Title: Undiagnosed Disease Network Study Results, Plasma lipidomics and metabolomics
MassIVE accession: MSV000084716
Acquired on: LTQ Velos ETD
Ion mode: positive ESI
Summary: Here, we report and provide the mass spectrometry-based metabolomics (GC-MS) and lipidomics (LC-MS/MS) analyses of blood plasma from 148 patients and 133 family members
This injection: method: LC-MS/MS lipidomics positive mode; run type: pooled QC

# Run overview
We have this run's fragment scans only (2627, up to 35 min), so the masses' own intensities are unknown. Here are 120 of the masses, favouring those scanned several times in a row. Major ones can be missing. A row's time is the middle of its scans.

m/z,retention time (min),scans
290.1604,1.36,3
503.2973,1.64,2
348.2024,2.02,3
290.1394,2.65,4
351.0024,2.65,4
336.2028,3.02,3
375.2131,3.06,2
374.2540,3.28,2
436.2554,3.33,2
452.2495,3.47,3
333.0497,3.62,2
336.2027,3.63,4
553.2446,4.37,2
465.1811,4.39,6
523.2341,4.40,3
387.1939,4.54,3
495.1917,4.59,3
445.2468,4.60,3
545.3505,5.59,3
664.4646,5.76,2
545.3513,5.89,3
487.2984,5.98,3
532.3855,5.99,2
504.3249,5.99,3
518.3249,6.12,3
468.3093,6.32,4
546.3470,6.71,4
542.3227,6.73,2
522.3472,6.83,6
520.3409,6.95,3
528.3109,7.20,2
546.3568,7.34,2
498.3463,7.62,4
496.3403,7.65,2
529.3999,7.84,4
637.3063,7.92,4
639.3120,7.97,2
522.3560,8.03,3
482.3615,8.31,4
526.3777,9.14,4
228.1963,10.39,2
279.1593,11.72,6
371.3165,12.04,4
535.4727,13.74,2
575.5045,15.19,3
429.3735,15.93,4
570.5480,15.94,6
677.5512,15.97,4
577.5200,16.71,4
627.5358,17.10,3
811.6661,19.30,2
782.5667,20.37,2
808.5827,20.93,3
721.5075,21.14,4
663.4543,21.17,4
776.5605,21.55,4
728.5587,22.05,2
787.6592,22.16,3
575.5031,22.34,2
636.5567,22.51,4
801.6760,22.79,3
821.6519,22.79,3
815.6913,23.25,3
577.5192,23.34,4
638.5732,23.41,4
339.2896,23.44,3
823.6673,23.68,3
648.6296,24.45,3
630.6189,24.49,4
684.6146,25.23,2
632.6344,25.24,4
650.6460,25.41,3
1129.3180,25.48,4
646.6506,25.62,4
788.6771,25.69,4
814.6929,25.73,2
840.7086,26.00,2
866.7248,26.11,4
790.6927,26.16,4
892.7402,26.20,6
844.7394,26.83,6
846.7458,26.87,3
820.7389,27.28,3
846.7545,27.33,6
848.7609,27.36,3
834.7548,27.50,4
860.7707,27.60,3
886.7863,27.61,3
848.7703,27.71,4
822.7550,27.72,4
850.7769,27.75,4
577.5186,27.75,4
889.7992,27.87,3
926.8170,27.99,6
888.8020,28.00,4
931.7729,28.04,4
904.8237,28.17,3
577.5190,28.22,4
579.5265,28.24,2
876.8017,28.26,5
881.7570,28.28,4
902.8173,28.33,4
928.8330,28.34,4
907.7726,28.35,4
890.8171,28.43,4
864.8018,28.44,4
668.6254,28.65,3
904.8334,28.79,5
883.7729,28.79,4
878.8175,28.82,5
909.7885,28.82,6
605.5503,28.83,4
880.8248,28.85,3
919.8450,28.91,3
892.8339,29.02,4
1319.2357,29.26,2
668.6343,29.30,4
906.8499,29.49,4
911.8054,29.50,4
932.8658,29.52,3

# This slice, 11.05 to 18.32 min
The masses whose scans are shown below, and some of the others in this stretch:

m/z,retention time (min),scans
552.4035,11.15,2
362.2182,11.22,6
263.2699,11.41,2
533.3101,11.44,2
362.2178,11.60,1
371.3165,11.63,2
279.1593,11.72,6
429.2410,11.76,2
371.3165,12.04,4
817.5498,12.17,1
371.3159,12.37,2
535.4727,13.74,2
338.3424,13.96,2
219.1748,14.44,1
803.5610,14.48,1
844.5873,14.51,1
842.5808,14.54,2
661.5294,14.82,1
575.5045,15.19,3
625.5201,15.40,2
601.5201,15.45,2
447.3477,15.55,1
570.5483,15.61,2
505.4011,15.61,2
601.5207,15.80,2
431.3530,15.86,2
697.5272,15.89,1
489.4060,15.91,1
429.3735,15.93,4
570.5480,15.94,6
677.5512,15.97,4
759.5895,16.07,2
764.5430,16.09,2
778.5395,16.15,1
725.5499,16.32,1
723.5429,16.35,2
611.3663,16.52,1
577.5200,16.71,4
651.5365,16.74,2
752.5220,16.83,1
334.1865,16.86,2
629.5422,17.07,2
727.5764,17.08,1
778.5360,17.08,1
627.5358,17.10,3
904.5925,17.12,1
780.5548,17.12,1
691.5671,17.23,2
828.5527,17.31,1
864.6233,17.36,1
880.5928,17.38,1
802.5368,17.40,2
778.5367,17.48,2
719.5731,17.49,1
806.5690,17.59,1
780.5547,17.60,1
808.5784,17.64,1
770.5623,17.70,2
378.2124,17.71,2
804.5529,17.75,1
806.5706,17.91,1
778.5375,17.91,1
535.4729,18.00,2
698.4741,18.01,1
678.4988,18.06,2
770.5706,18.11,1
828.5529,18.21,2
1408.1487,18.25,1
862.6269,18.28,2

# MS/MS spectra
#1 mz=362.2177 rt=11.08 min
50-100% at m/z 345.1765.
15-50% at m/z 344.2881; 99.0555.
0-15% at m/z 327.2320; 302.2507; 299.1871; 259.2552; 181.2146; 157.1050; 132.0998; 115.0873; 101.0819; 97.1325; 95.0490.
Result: The ion is C17H32NO7+. A better scan would help confirm this.

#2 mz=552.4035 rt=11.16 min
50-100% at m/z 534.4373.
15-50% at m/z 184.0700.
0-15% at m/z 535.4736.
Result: Best ion formula, uncertain: C28H59NO7P+. Much of the strong signal is not assigned to this ion.

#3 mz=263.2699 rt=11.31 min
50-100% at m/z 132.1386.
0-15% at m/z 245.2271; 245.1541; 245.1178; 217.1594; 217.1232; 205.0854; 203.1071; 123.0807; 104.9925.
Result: Best ion formula, uncertain: C14H35N2O2+. Confidence 0.74.
Assigned peaks:
  132.1386 C7H18NO+ (loss of C7H17NO)

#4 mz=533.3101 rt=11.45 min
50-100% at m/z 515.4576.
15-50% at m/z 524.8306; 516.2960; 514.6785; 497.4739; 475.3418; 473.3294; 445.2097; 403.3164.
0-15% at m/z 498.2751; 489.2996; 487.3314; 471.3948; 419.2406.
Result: Best ion formula, uncertain: C28H46NaO8+. A better scan would help confirm this. Much of the strong signal is not assigned to this ion.

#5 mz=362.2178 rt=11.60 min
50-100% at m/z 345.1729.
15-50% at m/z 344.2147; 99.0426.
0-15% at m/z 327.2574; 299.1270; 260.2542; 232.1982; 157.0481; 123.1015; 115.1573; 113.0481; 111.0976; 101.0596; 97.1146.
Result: The ion is C17H32NO7+. A better scan would help confirm this. Much of the strong signal is not assigned to this ion.

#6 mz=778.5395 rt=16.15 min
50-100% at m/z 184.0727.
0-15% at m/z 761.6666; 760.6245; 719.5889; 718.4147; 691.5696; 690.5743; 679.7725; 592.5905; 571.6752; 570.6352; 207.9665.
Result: [M+H]+ of PC 36:6, C44H76NO8P (rule-based lipid annotation).
Assigned peaks:
  184.0727 C5H15NO4P+

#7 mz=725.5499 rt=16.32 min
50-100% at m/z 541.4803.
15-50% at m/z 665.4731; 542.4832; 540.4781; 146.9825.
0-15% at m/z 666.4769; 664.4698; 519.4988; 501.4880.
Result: Tentatively the lipid SM 34:2;O2 (C39H77N2O6P, [M+Na]+). The selected precursor is its M+2 isotope peak. Confidence 0.53.

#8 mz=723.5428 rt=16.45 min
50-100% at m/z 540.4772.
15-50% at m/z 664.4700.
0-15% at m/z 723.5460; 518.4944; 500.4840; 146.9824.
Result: Tentatively the lipid SM 34:2;O2 (C39H77N2O6P, [M+Na]+). Confidence 0.54.
Assigned peaks:
  146.9824 C2H5NaO4P+
  664.4700 C36H68NNaO6P+ (loss of C3H9N)
  723.5460 C39H77N2NaO6P+ precursor

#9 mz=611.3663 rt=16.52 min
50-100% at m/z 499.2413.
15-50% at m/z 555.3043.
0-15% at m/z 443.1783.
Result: Best ion formula, uncertain: C40H52O3P+. Confidence 0.66.
Candidates for C40H51O3P [M+H]+, with the chance of each:
  CC(C)(C)c1ccc(OP(Oc2ccc(-c3ccccc3)cc2)Oc2ccc(C(C)(C)C)cc2C(C)(C)C)c(C(C)(C)C)c1 (in silico), p=10%
  something else, p=90%
Assigned peaks:
  443.1783 C28H28O3P+ (loss of C12H24)
  499.2413 C32H36O3P+ (loss of C8H16)
  555.3043 C36H44O3P+ (loss of C4H8)

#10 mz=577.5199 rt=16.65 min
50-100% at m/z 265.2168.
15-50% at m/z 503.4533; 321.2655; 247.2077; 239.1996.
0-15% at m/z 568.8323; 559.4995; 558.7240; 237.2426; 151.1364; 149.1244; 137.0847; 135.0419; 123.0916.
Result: Best ion formula, uncertain: C37H69O4+.

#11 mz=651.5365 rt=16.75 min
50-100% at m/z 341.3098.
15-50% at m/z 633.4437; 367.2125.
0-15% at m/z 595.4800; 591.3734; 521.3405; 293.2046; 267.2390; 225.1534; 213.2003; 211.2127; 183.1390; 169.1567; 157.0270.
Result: The ion is C43H71O4+. A better scan would help confirm this. Much of the strong signal is not assigned to this ion.

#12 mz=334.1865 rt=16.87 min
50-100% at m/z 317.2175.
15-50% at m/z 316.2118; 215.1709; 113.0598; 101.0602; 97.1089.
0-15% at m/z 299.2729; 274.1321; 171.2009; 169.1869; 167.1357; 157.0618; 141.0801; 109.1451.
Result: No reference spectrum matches. No confident formula. By mass alone: 113.0598 C6H9O2+, 101.0602 C5H9O2+.

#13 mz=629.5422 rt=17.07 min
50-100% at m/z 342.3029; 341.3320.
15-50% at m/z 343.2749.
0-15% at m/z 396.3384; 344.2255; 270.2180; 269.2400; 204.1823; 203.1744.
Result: Best ion formula, uncertain: C41H71O4+. The selected precursor is its M+2 isotope peak.

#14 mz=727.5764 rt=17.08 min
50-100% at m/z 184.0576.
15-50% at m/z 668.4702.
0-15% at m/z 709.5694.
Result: Best ion formula, uncertain: C41H80N2O6P+. A better scan would help confirm this. Much of the strong signal is not assigned to this ion.

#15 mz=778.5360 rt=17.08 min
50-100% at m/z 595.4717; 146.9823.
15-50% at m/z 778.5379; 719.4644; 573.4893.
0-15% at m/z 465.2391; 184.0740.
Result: Best ion formula, uncertain: C42H78NNaO8P+. Confidence 0.51.
Assigned peaks:
  146.9823 C2H5NaO4P+
  573.4893 C37H65O4+
  719.4644 C39H69NaO8P+ (loss of C3H9N)
  778.5379 C42H78NNaO8P+ precursor

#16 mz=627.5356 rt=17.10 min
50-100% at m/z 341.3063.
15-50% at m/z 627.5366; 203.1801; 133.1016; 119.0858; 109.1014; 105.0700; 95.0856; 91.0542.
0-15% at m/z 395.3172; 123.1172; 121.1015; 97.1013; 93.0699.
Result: Best ion formula, uncertain: C41H71O4+.
Assigned peaks:
  91.0542 C7H7+
  93.0699 C7H9+
  95.0856 C7H11+
  97.1013 C7H13+
  105.0700 C8H9+
  109.1014 C8H13+
  119.0858 C9H11+
  121.1015 C9H13+
  123.1172 C9H15+
  133.1016 C10H13+
  203.1801 C15H23+
  341.3063 C21H41O3+
  395.3172 C24H43O4+
  627.5366 C41H71O4+ precursor

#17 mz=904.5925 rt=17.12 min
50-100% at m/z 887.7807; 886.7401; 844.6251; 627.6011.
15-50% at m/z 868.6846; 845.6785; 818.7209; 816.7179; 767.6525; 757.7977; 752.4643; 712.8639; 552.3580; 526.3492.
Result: Best ion formula, uncertain: C47H87NO13P+.

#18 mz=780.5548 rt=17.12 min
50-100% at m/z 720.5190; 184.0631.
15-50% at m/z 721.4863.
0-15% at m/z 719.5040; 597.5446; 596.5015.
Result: Best ion formula, uncertain: C44H79NO8P+.

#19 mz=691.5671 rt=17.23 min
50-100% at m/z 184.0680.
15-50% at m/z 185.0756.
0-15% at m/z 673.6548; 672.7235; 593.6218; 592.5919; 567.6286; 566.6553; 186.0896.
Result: Likely inorganic or metal-containing ion. A better scan would help confirm this. Confidence 0.78.

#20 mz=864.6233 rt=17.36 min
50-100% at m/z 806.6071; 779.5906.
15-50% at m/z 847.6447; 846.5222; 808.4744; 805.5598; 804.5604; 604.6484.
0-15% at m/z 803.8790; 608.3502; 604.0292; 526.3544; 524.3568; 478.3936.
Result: Best ion formula, uncertain: C46H90NO11S+. A better scan would help confirm this.

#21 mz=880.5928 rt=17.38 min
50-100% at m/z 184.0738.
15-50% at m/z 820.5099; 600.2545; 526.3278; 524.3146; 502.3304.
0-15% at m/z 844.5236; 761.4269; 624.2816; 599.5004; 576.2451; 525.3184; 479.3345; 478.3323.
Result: Best ion formula, uncertain: C45H87NO13P+. A better scan would help confirm this. Confidence 0.68.
Assigned peaks:
  184.0738 C5H15NO4P+
  478.3323 C31H44NO3+
  502.3304 C26H49NO6P+
  820.5099 C42H77O13P+•

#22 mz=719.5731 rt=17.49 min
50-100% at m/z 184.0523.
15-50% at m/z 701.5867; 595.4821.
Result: Tentatively the lipid SM 34:1;O3 (C39H79N2O7P, [M+H]+). A better scan would help confirm this. Confidence 0.51.
Assigned peaks:
  595.4821 C31H68N2O6P+ (loss of C8H12O)

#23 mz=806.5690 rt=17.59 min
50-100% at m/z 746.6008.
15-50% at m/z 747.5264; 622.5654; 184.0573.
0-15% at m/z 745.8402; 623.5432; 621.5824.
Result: Best ion formula, uncertain: C46H81NO8P+. A better scan would help confirm this. Much of the strong signal is not assigned to this ion.

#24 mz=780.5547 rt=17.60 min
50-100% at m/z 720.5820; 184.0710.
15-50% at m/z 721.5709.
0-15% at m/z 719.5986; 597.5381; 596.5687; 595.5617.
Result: Best ion formula, uncertain: C44H79NO8P+. A better scan would help confirm this.

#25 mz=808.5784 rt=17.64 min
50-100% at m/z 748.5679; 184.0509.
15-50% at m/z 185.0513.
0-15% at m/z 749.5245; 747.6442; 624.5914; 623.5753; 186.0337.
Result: Best ion formula, uncertain: C46H81NO8P+. The selected precursor is its M+2 isotope peak.

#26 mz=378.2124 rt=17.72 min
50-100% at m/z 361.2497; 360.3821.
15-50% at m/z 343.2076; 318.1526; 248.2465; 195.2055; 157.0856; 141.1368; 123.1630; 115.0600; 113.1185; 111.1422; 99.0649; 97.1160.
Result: Best ion formula, uncertain: C17H32NO8+. A better scan would help confirm this. Much of the strong signal is not assigned to this ion.

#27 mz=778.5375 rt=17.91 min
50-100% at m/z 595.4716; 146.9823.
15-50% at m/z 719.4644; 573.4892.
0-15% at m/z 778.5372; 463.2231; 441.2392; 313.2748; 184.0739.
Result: Best ion formula, uncertain: C42H78NNaO8P+. Confidence 0.51.
Assigned peaks:
  146.9823 C2H5NaO4P+
  313.2748 C19H37O3+
  463.2231 C23H37NaO6P+
  573.4892 C37H65O4+
  719.4644 C39H69NaO8P+ (loss of C3H9N)
  778.5372 C42H78NNaO8P+ precursor

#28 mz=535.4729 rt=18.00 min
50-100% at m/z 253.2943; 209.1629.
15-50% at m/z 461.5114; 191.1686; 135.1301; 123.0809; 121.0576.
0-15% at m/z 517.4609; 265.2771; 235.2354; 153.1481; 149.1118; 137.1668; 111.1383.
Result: The ion is C34H63O4+. A better scan would help confirm this.

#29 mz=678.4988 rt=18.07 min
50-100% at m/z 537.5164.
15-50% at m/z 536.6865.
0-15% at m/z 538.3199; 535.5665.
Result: Likely inorganic or metal-containing ion. A better scan would help confirm this. Confidence 0.72.

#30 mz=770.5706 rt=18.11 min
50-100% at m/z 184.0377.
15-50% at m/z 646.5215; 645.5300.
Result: Best ion formula, uncertain: C43H81NO8P+. Confidence 0.85. Likely class: Glycerophospholipids.
Assigned peaks:
  184.0377 C4H11NO5P+

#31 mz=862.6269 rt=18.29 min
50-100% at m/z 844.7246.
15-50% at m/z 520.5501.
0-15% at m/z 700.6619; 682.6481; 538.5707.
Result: The ion is C46H88NO13+. A better scan would help confirm this. Much of the strong signal is not assigned to this ion.

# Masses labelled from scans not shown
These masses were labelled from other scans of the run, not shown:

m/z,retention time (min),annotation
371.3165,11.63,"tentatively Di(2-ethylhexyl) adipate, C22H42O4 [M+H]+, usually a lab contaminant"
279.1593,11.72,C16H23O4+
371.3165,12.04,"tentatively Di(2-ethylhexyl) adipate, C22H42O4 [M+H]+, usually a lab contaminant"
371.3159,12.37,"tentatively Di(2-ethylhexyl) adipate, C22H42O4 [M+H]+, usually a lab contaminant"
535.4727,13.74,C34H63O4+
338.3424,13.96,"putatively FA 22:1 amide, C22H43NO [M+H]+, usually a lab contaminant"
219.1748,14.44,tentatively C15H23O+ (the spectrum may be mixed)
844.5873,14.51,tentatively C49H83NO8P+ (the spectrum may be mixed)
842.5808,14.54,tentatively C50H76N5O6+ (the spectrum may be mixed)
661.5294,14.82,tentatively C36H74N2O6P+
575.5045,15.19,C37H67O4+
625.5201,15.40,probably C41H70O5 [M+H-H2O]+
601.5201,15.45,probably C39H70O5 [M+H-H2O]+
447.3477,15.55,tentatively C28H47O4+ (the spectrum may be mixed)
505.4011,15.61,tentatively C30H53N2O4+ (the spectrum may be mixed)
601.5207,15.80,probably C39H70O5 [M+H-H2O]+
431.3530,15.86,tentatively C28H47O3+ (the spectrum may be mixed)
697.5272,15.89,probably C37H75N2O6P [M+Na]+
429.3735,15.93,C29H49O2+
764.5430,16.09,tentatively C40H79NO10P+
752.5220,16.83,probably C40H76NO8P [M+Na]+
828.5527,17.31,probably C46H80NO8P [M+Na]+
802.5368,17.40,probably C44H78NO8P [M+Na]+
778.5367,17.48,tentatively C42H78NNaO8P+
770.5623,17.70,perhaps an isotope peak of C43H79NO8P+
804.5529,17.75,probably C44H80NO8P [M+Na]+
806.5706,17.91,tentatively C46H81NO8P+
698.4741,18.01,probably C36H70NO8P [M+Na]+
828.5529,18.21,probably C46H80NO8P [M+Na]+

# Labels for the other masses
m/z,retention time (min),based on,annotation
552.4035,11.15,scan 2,tentatively C28H59NO7P+ (the spectrum may be mixed)
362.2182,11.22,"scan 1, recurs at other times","probably C17H32NO7+ (perhaps background, or a peak's tail)"
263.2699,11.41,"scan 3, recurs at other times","tentatively C14H35N2O2+ (perhaps background, or a peak's tail)"
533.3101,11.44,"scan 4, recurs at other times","tentatively C28H46NaO8+ (the spectrum may be mixed) (perhaps background, or a peak's tail)"
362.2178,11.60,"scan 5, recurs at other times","probably C17H32NO7+ (the spectrum may be mixed) (perhaps background, or a peak's tail)"
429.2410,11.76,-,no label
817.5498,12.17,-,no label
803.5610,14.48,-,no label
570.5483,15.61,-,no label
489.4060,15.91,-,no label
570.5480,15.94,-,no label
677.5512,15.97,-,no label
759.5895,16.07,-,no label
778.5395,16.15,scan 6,"PC 36:6, C44H76NO8P [M+H]+"
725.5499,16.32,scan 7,perhaps an isotope peak of C39H77N2NaO6P+
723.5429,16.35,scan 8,"tentatively SM 34:2;O2, C39H77N2O6P [M+Na]+"
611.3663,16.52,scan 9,tentatively C40H52O3P+
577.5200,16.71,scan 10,tentatively C37H69O4+
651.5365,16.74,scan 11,probably C43H71O4+ (the spectrum may be mixed)
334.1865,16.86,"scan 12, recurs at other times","no label (perhaps background, or a peak's tail)"
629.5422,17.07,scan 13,perhaps an isotope peak of C41H71O4+
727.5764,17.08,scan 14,tentatively C41H80N2O6P+ (the spectrum may be mixed)
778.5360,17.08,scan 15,tentatively C42H78NNaO8P+
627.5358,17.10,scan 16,tentatively C41H71O4+
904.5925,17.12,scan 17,tentatively C47H87NO13P+
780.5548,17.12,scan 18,tentatively C44H79NO8P+
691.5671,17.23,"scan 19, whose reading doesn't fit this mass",no label
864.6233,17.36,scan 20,tentatively C46H90NO11S+
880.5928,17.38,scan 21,tentatively C45H87NO13P+
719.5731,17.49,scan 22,"tentatively SM 34:1;O3, C39H79N2O7P [M+H]+"
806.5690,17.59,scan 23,tentatively C46H81NO8P+ (the spectrum may be mixed)
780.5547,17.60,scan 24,tentatively C44H79NO8P+
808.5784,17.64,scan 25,perhaps an isotope peak of C46H81NO8P+
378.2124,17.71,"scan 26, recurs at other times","tentatively C17H32NO8+ (the spectrum may be mixed) (perhaps background, or a peak's tail)"
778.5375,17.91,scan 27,tentatively C42H78NNaO8P+
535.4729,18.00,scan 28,probably C34H63O4+
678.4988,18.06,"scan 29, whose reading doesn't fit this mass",no label
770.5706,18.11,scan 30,tentatively C43H81NO8P+
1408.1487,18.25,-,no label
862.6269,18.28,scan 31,probably C46H88NO13+ (the spectrum may be mixed)